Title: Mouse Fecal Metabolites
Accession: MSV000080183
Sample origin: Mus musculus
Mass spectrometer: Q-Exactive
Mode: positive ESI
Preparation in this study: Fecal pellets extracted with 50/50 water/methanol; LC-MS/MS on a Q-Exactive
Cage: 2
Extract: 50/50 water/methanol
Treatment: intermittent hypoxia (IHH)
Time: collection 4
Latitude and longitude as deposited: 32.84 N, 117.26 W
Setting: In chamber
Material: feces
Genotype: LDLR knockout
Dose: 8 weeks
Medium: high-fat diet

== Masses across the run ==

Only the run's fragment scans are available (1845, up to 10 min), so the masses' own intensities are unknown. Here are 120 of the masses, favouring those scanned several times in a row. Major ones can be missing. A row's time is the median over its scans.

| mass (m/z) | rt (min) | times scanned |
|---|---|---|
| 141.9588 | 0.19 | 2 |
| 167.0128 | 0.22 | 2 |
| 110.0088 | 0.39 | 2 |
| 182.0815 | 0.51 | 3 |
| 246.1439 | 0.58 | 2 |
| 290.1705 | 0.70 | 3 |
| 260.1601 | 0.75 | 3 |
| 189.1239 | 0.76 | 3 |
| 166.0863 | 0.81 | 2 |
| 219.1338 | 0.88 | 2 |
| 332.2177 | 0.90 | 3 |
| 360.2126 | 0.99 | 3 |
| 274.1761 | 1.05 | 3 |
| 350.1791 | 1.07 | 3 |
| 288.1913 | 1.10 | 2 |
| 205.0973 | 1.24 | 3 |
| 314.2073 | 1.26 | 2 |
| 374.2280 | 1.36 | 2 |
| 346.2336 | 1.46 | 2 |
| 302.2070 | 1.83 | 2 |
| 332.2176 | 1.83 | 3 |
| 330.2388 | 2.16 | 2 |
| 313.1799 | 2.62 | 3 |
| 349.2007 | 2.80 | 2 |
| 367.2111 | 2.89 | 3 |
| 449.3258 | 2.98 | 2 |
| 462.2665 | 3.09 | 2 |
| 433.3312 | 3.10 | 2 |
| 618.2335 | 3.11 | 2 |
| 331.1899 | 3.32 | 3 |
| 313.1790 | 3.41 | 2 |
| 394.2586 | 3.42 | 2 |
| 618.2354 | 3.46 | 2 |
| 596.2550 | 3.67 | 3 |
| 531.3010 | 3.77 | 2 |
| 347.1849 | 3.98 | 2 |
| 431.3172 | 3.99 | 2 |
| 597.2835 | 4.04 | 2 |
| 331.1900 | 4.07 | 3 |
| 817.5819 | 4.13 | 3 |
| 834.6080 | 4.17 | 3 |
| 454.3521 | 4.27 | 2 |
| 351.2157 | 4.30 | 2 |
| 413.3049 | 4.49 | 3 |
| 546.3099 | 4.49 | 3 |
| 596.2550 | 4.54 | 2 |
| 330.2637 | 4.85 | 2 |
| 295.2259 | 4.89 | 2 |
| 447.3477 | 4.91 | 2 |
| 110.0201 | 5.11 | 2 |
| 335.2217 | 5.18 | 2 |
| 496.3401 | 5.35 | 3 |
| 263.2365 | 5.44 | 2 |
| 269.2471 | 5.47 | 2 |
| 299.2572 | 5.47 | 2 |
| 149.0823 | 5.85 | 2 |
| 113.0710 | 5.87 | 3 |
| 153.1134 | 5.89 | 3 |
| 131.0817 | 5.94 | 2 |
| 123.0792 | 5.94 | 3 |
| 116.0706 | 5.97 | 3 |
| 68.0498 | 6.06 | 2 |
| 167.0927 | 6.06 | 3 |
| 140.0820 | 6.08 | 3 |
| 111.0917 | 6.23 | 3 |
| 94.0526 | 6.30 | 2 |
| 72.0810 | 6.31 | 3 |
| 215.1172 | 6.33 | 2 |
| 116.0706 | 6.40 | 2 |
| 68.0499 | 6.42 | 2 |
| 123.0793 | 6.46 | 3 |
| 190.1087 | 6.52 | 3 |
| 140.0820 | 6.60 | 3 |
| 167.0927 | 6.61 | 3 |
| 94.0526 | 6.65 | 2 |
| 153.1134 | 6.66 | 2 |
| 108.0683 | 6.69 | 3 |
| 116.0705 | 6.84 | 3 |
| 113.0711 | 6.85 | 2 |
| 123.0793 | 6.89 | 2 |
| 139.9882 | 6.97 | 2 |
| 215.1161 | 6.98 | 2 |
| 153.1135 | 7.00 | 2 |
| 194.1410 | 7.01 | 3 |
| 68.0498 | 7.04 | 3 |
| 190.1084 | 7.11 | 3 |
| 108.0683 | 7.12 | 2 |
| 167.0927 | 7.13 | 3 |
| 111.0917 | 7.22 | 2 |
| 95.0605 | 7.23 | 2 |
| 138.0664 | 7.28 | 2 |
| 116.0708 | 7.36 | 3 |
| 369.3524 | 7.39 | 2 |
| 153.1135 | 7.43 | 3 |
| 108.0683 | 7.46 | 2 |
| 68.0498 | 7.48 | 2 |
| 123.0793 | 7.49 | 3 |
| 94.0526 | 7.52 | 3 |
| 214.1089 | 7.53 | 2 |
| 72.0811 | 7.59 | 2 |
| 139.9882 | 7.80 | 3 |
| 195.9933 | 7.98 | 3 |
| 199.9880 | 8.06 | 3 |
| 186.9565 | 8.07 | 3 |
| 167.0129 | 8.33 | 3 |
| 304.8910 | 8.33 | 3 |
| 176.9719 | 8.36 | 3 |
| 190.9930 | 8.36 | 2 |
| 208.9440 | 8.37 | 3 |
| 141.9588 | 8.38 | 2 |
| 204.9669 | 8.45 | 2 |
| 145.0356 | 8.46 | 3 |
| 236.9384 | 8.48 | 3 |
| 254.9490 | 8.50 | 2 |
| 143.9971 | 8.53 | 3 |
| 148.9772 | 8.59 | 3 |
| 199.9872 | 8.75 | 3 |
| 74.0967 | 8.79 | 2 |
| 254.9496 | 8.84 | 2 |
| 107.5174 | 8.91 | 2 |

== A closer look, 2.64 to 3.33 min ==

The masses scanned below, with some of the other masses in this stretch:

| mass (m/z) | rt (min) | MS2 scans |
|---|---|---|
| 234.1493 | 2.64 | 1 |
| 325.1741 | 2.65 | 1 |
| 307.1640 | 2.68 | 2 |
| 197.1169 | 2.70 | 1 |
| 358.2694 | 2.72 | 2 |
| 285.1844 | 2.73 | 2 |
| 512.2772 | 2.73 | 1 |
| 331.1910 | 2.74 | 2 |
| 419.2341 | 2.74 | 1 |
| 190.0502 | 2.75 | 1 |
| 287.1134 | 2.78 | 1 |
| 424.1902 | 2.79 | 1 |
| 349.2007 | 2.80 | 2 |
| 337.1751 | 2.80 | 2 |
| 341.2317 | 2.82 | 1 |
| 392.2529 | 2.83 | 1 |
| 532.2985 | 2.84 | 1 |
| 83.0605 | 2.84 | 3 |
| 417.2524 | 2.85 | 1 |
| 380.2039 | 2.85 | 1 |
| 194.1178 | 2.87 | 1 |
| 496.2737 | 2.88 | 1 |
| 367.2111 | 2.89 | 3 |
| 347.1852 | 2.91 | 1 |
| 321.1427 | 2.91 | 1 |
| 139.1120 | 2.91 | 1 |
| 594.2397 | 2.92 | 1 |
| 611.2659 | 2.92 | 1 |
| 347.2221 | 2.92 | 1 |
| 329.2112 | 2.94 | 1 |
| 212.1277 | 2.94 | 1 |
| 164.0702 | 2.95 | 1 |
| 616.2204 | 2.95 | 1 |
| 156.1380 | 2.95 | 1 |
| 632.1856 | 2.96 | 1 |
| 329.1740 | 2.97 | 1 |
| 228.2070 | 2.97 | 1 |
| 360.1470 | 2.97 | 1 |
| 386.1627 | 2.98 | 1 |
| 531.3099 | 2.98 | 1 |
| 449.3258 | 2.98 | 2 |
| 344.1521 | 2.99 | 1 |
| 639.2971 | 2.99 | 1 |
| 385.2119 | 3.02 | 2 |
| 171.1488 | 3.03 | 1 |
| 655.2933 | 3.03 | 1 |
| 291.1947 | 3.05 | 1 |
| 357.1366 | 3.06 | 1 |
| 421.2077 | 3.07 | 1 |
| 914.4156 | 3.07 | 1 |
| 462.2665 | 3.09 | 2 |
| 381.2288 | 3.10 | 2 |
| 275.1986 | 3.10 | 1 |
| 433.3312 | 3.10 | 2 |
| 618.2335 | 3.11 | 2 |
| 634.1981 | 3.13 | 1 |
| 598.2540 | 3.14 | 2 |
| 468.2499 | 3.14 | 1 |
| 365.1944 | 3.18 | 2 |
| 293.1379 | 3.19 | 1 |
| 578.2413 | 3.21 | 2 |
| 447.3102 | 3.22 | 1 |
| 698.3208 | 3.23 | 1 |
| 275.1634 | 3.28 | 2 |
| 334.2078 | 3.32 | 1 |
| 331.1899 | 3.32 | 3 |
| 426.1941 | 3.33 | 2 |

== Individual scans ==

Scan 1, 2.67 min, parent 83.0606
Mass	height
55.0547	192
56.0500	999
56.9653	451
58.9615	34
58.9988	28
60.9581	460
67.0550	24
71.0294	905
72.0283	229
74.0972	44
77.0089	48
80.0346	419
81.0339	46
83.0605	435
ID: Ion formula C4H7N2+; adduct and structure open. A better scan would help confirm this. Much of the strong signal is not assigned to this ion.

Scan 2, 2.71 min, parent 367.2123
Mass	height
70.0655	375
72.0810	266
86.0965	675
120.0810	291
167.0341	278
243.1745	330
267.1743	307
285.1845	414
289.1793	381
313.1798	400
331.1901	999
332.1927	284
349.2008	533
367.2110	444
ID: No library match. Tentative formulas, best first: C21H27N4O2+, score 0.60. If right, neutral C21H26N4O2, [M+H]+. If C21H27N4O2+: fragment formulas: 349.2008 C21H25N4O+, 331.1901 C21H23N4+, 285.1845 C19H25O2+, 267.1743 C19H23O+, 243.1745 C17H23O+, 120.0810 C8H10N+, 86.0965 C5H12N+, 72.0810 C4H10N+, 70.0655 C4H8N+. Mass differences fit H2O to 349.2008, 2 H2O to 331.1901.

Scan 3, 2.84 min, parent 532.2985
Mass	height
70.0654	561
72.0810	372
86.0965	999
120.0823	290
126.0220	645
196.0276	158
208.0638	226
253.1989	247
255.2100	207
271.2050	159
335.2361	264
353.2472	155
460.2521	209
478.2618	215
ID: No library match. Formula: undetermined. Fragments with one fitting formula: 86.0965 C5H12N+, 72.0810 C4H10N+, 70.0654 C4H8N+. Possible markers: 86.0965 (leucine or isoleucine immonium), 70.0654 (proline immonium).

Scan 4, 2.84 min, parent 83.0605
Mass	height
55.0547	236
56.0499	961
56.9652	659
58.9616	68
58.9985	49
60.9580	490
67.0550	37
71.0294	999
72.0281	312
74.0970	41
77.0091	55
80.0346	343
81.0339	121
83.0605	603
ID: Ion formula C4H7N2+; adduct and structure open. A better scan would help confirm this. Much of the strong signal is not assigned to this ion.

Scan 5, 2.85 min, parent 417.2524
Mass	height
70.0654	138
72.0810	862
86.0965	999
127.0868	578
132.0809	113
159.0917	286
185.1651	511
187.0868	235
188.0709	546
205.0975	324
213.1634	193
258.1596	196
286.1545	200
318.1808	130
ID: [M+H]+ of C22H32N4O4; a weak lead is CC(C)CC(NC(=O)C(N)C(C)C)C(=O)NC(Cc1c[nH]c2ccccc12)C(=O)O or something close to it. Estimated probability 0.52. Class: Polypeptides.
Structure candidates for C22H32N4O4 [M+H]+, most likely first:
  CC(C)CC(NC(=O)C(N)C(C)C)C(=O)NC(Cc1c[nH]c2ccccc12)C(=O)O, p=14%
  CCC(C)C(NC(=O)C(N)C(C)C)C(=O)NC(Cc1c[nH]c2ccccc12)C(=O)O, p=5%
  something else, p=81%
Peak assignments:
  70.0654: C4H8N+
  72.0810: C4H10N+
  86.0965: C5H12N+
  127.0868: C6H11N2O+
  132.0809: C9H10N+
  159.0917: C10H11N2+
  185.1651: C10H21N2O+
  187.0868: C11H11N2O+
  188.0709: C11H10NO2+
  205.0975: C11H13N2O2+
  213.1634: C16H21+
  258.1596: C15H20N3O+
  286.1545: C16H20N3O2+
  318.1808: C17H24N3O3+

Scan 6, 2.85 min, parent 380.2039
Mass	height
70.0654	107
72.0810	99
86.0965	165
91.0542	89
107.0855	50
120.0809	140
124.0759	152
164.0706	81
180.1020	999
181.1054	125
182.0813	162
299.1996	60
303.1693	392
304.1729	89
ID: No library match. Tentative formulas, best first: C18H31NNaO6+, score 0.11. Fragments with one fitting formula: 120.0809 C8H10N+, 91.0542 C7H7+, 86.0965 C5H12N+, 72.0810 C4H10N+, 70.0654 C4H8N+. Possible markers: 86.0965 (leucine or isoleucine immonium).

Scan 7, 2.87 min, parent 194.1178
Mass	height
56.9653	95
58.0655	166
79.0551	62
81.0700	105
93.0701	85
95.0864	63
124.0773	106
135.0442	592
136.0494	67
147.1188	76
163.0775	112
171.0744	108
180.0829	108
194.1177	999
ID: Ion C11H16NO2+, likely [M+H]+ of C11H15NO2; structure open. Estimated probability 0.77.
Peak assignments:
  58.0655: C3H8N+
  79.0551: C6H7+
  81.0700: C6H9+
  93.0701: C7H9+
  95.0864: C7H11+
  135.0442: C8H7O2+
  194.1177: C11H16NO2+ precursor

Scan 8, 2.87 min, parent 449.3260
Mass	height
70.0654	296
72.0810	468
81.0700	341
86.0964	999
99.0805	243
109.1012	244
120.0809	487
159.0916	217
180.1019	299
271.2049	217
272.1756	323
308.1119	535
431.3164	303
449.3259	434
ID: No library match. Formula: undetermined. Mass differences fit H2O to 431.3164. Fragments with one fitting formula: 159.0916 C10H11N2+, 120.0809 C8H10N+, 109.1012 C8H13+, 86.0964 C5H12N+, 81.0700 C6H9+, 72.0810 C4H10N+, 70.0654 C4H8N+. Possible markers: 159.0916 (tryptophan immonium), 120.0809 (phenylalanine immonium), 86.0964 (leucine or isoleucine immonium).

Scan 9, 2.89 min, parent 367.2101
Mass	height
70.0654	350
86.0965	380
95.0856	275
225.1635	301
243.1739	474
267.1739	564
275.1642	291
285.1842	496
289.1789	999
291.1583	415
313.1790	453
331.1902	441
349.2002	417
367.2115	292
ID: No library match. Formula: undetermined. Mass differences fit H2O to 349.2002, 2 H2O to 331.1902, 3 H2O to 313.1790. Fragments with one fitting formula: 95.0856 C7H11+, 86.0965 C5H12N+, 70.0654 C4H8N+. Possible markers: 86.0965 (leucine or isoleucine immonium), 70.0654 (proline immonium).

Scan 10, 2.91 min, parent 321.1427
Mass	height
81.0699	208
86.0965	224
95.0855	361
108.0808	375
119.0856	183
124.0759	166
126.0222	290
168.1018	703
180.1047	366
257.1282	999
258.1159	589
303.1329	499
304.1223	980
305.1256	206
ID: Ion formula probably C16H21N2O5+. A better scan would help confirm this. Estimated probability 0.87.
Peak assignments:
  81.0699: C6H9+
  86.0965: C5H12N+
  95.0855: C7H11+
  108.0808: C7H10N+
  119.0856: C9H11+
  124.0759: C7H10NO+
  168.1018: C9H14NO2+
  257.1282: C15H17N2O2+
  303.1329: C16H19N2O4+

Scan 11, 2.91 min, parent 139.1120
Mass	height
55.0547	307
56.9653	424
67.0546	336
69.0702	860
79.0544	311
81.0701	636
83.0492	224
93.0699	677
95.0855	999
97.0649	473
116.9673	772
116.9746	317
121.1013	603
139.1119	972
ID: Ion C9H15O+, likely [M+H]+ of C9H14O; structure open. Estimated probability 0.72.
Structure candidates for C9H14O [M+H]+, most likely first:
  Trans,cis-2,6-Nonadienal, CCC=CCCC=CC=O, p=6%
  2-prop-2-enylcyclohexan-1-one, C=CCC1CCCCC1=O, p=4%
  something else, p=90%
Peak assignments:
  55.0547: C4H7+
  67.0546: C5H7+
  69.0702: C5H9+
  79.0544: C6H7+
  81.0701: C6H9+
  83.0492: C5H7O+
  93.0699: C7H9+
  95.0855: C7H11+
  97.0649: C6H9O+
  121.1013: C9H13+
  139.1119: C9H15O+ precursor

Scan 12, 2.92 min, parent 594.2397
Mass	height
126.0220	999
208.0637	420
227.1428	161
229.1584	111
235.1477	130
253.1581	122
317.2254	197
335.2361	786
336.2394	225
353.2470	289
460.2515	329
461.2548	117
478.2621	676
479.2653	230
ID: Ion C26H44NO10S2+, likely [M+H]+ of C26H43NO10S2; structure open. Estimated probability 0.75.
Peak assignments:
  126.0220: C2H8NO3S+
  208.0637: C7H14NO4S+
  227.1428: C16H19O+
  229.1584: C16H21O+
  235.1477: C18H19+
  253.1581: C18H21O+
  317.2254: C24H29+
  335.2361: C24H31O+
  353.2470: C24H33O2+
  460.2515: C23H40O7S+•
  478.2621: C22H40NO10+

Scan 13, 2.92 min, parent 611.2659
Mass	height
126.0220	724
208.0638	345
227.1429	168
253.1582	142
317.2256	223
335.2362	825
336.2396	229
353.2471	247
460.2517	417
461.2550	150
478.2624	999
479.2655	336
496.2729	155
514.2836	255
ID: Appears at about the same time as scan 12, and the two masses fit one molecule, C26H43NO10S2, as [M+H]+ there and [M+NH4]+ here. So this ion is probably C26H47N2O10S2+.
Peak assignments:
  126.0220: C2H8NO3S+
  208.0638: C7H14NO4S+
  227.1429: C16H19O+
  460.2517: C22H38NO9+
  478.2624: C22H40NO10+
  514.2836: C26H44NO7S+

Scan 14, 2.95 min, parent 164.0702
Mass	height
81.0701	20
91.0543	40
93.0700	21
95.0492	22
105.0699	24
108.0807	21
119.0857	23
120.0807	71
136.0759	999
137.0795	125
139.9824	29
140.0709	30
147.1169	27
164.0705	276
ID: [M+H-H2O]+ of C9H11NO3; a weak lead is Tyrosine, NC(Cc1ccc(O)cc1)C(=O)O or something close to it. A better scan would help confirm this. Estimated probability 0.52.
Peak assignments:
  91.0543: C7H7+
  120.0807: C8H10N+
  136.0759: C8H10NO+
  164.0705: C9H10NO2+ precursor

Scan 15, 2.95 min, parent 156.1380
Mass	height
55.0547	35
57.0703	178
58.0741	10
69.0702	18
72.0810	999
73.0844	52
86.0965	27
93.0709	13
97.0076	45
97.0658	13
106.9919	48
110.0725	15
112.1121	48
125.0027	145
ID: Ion C9H18NO+, likely [M+H]+ of C9H17NO; structure open. Estimated probability 0.80.
Peak assignments:
  57.0703: C4H9+
  72.0810: C4H10N+
  112.1121: C7H14N+

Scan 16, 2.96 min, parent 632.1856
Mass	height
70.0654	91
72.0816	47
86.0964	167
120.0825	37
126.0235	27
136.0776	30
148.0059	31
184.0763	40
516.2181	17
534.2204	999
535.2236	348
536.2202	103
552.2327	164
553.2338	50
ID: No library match. Formula: undetermined. Fragments with one fitting formula: 86.0964 C5H12N+, 70.0654 C4H8N+.

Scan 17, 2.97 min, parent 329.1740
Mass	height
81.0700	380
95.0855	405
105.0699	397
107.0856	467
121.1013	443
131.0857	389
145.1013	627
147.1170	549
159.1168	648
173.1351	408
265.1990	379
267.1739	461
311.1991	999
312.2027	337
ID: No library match. Formula: undetermined. Fragments with one fitting formula: 159.1168 C12H15+, 147.1170 C11H15+, 145.1013 C11H13+, 131.0857 C10H11+, 121.1013 C9H13+, 107.0856 C8H11+, 105.0699 C8H9+, 95.0855 C7H11+, 81.0700 C6H9+.

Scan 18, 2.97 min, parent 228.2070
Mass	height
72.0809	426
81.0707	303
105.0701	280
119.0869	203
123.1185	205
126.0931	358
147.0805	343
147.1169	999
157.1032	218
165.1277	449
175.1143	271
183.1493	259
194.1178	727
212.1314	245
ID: Ion formula probably C12H26N3O+. The call may need more than this one scan.

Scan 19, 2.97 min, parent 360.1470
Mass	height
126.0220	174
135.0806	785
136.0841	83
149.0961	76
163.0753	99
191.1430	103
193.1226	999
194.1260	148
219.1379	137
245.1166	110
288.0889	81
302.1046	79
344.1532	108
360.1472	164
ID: Ion C16H26NO6S+, likely [M+H]+ of C16H25NO6S; structure open. A better scan would help confirm this. Estimated probability 0.77.
Structure candidates for C16H25NO6S [M+H]+, most likely first:
  COc1cc(CCCCCCC(=O)NCCS(=O)(=O)O)ccc1O (in silico), p=14%
  something else, p=86%
Peak assignments:
  126.0220: C2H8NO3S+
  135.0806: C9H11O+
  149.0961: C10H13O+
  163.0753: C10H11O2+
  191.1430: C13H19O+
  193.1226: C12H17O2+
  219.1379: C14H19O2+
  245.1166: C15H17O3+
  288.0889: C12H18NO5S+
  302.1046: C13H20NO5S+
  360.1472: C16H26NO6S+ precursor

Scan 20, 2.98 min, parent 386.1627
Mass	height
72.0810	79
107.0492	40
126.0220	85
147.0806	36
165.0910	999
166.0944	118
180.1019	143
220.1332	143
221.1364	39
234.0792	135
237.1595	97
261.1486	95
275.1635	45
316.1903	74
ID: Tentatively alpha-CEHC taurine, Cc1c(C)c2c(c(C)c1O)CCC(C)(CCC(=O)NCCS(=O)(=O)O)O2 (C18H27NO6S, [M+H]+). Estimated probability 0.62.
Structure candidates for C18H27NO6S [M+H]+, most likely first:
  alpha-CEHC taurine, Cc1c(C)c2c(c(C)c1O)CCC(C)(CCC(=O)NCCS(=O)(=O)O)O2, p=62%
  something else, p=38%
Peak assignments:
  72.0810: C4H10N+
  107.0492: C7H7O+
  126.0220: C2H8NO3S+
  165.0910: C10H13O2+
  180.1019: C10H14NO2+
  220.1332: C13H18NO2+
  234.0792: C9H16NO4S+
  261.1486: C16H21O3+
  275.1635: C17H23O3+

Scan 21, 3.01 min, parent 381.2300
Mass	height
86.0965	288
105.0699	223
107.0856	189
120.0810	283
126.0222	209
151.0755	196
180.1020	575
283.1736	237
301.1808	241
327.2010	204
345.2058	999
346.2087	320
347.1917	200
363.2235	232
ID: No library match. Formula: undetermined. Fragments with one fitting formula: 120.0810 C8H10N+, 107.0856 C8H11+, 105.0699 C8H9+, 86.0965 C5H12N+. Possible markers: 120.0810 (phenylalanine immonium), 86.0965 (leucine or isoleucine immonium).

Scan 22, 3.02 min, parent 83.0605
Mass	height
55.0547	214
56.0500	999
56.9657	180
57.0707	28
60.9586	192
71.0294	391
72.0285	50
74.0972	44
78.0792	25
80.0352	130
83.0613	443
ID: Ion formula C4H7N2+; adduct and structure open. A better scan would help confirm this.

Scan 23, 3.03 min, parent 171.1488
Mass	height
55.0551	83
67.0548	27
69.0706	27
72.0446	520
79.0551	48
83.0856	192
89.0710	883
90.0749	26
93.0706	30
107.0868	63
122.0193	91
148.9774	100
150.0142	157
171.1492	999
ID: Tentatively 3-Cyclohexyl-1,1-dimethylurea, CN(C)C(=O)NC1CCCCC1 (C9H18N2O, [M+H]+). Estimated probability 0.62.
Structure candidates for C9H18N2O [M+H]+, most likely first:
  3-Cyclohexyl-1,1-dimethylurea, CN(C)C(=O)NC1CCCCC1, p=62%
  something else, p=38%
Peak assignments:
  55.0551: C4H7+
  72.0446: C3H6NO+
  79.0551: C6H7+
  83.0856: C6H11+
  89.0710: C3H9N2O+
  171.1492: C9H19N2O+ precursor

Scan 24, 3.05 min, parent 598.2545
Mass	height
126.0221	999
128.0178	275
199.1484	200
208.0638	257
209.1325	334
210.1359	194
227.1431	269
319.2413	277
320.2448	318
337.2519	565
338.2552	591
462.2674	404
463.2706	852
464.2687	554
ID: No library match. Formula: undetermined.

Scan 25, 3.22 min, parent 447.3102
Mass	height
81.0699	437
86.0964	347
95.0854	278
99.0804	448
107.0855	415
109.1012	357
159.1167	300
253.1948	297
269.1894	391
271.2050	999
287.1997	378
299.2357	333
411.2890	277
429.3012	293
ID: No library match. Formula: undetermined. Mass differences fit H2O to 429.3012, 2 H2O to 411.2890. Fragments with one fitting formula: 159.1167 C12H15+, 109.1012 C8H13+, 107.0855 C8H11+, 95.0854 C7H11+, 86.0964 C5H12N+, 81.0699 C6H9+. Possible markers: 86.0964 (leucine or isoleucine immonium).

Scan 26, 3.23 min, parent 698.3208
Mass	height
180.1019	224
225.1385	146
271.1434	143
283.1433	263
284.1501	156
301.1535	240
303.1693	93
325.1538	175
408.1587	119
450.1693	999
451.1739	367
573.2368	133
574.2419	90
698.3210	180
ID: Ion C35H48N5O8S+, likely [M+H]+ of C35H47N5O8S; structure open. Estimated probability 0.85. Class: Tetrapyrroles and derivatives.
Peak assignments:
  180.1019: C10H14NO2+
  408.1587: C19H26N3O5S+
  450.1693: C21H28N3O6S+
  573.2368: C28H37N4O7S+
  574.2419: C33H36NO8+
  698.3210: C35H48N5O8S+ precursor

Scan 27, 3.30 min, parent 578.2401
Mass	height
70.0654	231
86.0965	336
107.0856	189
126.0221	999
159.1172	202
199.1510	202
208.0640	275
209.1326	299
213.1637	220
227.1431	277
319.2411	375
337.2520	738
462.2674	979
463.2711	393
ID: [M+H-H2O]+ of C26H45NO10S2; a weak lead is 3-Sulfocholyltaurine, CC(CCC(=O)NCCS(=O)(=O)O)C1CCC2C3C(O)CC4CC(OS(=O)(=O)O)CCC4(C)C3CC(O)C12C or something close to it. Estimated probability 0.52.
Structure candidates, most likely first:
  3-Sulfocholyltaurine, CC(CCC(=O)NCCS(=O)(=O)O)C1CCC2C3C(O)CC4CC(OS(=O)(=O)O)CCC4(C)C3CC(O)C12C as [M+H-H2O]+, p=20%
  CC(CCC(=O)NCCS(=O)(=O)O)C1CCC2C3C(OS(=O)(=O)O)CC4CC(O)CCC4(C)C3CC(O)C12C as [M+H-H2O]+, p=7%
  CC(CCC(=O)NCCS(=O)(=O)O)C1CCC2C3C(O)C=C4CC(OS(=O)(=O)O)CCC4(C)C3CCC12C as [M+H]+, p=6%
  something else, p=67%
Peak assignments:
  70.0654: C4H8N+
  86.0965: C5H12N+
  107.0856: C8H11+
  126.0221: C2H8NO3S+
  159.1172: C12H15+
  199.1510: C12H23S+
  208.0640: C7H14NO4S+
  209.1326: C16H17+
  213.1637: C16H21+
  227.1431: C16H19O+
  319.2411: C24H31+
  337.2520: C24H33O+
  462.2674: C22H40NO9+

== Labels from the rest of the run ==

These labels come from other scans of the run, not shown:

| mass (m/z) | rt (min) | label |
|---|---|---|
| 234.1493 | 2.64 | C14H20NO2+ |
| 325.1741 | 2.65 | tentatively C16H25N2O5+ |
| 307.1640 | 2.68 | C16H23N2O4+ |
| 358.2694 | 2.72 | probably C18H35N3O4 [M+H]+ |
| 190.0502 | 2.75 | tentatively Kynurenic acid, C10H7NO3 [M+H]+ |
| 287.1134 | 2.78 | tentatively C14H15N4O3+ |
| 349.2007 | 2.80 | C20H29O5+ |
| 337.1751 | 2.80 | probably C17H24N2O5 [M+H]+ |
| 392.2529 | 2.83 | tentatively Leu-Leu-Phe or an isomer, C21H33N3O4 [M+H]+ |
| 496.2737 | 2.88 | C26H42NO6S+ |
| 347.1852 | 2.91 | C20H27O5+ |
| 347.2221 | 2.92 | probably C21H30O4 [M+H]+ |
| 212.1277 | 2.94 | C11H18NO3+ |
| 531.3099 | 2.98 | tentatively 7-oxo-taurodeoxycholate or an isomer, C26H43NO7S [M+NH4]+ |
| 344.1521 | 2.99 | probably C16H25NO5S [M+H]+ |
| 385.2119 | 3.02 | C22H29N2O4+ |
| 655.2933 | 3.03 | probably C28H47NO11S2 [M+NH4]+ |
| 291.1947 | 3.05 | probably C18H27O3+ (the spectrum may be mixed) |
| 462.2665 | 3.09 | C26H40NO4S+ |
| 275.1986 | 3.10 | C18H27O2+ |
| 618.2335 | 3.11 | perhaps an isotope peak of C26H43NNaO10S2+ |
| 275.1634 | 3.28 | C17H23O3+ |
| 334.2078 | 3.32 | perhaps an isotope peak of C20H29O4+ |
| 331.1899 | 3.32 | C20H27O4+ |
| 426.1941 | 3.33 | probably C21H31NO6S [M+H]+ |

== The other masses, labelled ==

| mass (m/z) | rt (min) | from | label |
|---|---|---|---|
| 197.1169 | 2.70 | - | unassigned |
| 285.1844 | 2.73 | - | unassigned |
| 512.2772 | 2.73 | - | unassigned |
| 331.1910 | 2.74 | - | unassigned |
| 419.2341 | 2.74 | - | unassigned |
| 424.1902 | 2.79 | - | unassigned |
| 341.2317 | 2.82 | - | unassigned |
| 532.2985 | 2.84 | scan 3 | unassigned |
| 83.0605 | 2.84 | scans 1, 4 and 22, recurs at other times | probably C4H7N2+ (the spectrum may be mixed) (perhaps background, or a peak's tail) |
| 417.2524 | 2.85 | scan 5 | tentatively CC(C)CC(NC(=O)C(N)C(C)C)C(=O)NC(Cc1c[nH]c2ccccc12)C(=O)O or an isomer, C22H32N4O4 [M+H]+ |
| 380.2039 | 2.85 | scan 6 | unassigned |
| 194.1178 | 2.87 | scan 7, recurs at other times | probably C11H15NO2 [M+H]+ (perhaps background, or a peak's tail) |
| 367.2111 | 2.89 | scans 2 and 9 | unassigned |
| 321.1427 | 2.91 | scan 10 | tentatively C16H21N2O5+ |
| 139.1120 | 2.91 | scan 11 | probably C9H14O [M+H]+ |
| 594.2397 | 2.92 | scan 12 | probably C26H43NO10S2 [M+H]+ |
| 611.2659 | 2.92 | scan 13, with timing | probably [M+NH4]+ of the molecule that gives 594.2397 (C26H43NO10S2) |
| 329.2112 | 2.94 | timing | probably [M+H-H2O]+ of the molecule that gives 347.2221 (C21H30O4) |
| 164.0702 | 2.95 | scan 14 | tentatively Tyrosine or an isomer, C9H11NO3 [M+H-H2O]+ |
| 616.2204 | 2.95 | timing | probably [M+Na]+ of the molecule that gives 594.2397 (C26H43NO10S2) |
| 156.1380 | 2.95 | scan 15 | probably C9H17NO [M+H]+ |
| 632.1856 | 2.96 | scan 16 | unassigned |
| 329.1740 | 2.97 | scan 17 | unassigned |
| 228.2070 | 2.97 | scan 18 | tentatively C12H26N3O+ |
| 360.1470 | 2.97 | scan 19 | probably C16H25NO6S [M+H]+ |
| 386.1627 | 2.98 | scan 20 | tentatively alpha-CEHC taurine, C18H27NO6S [M+H]+ |
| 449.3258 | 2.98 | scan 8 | unassigned |
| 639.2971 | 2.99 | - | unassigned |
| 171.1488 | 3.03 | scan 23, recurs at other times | tentatively 3-Cyclohexyl-1,1-dimethylurea, C9H18N2O [M+H]+ (perhaps background, or a peak's tail) |
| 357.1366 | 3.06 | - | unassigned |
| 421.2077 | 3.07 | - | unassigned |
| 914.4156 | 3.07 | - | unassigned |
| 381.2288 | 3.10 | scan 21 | unassigned |
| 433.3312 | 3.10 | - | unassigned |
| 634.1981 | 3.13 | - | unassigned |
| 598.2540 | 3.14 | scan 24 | unassigned |
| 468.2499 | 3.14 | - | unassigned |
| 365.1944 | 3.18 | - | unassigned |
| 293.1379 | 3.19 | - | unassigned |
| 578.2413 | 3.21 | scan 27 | tentatively 3-Sulfocholyltaurine or an isomer, C26H45NO10S2 [M+H-H2O]+ |
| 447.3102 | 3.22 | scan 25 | unassigned |
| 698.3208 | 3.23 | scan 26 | probably C35H47N5O8S [M+H]+ |

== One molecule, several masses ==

- At 2.92 min, 3 masses probably come from one molecule, C26H43NO10S2: 594.2397 [M+H]+, 616.2204 [M+Na]+ and 611.2659 [M+NH4]+.
- At 2.92 min, 2 masses probably come from one molecule, C21H30O4: 347.2221 [M+H]+ and 329.2112 [M+H-H2O]+.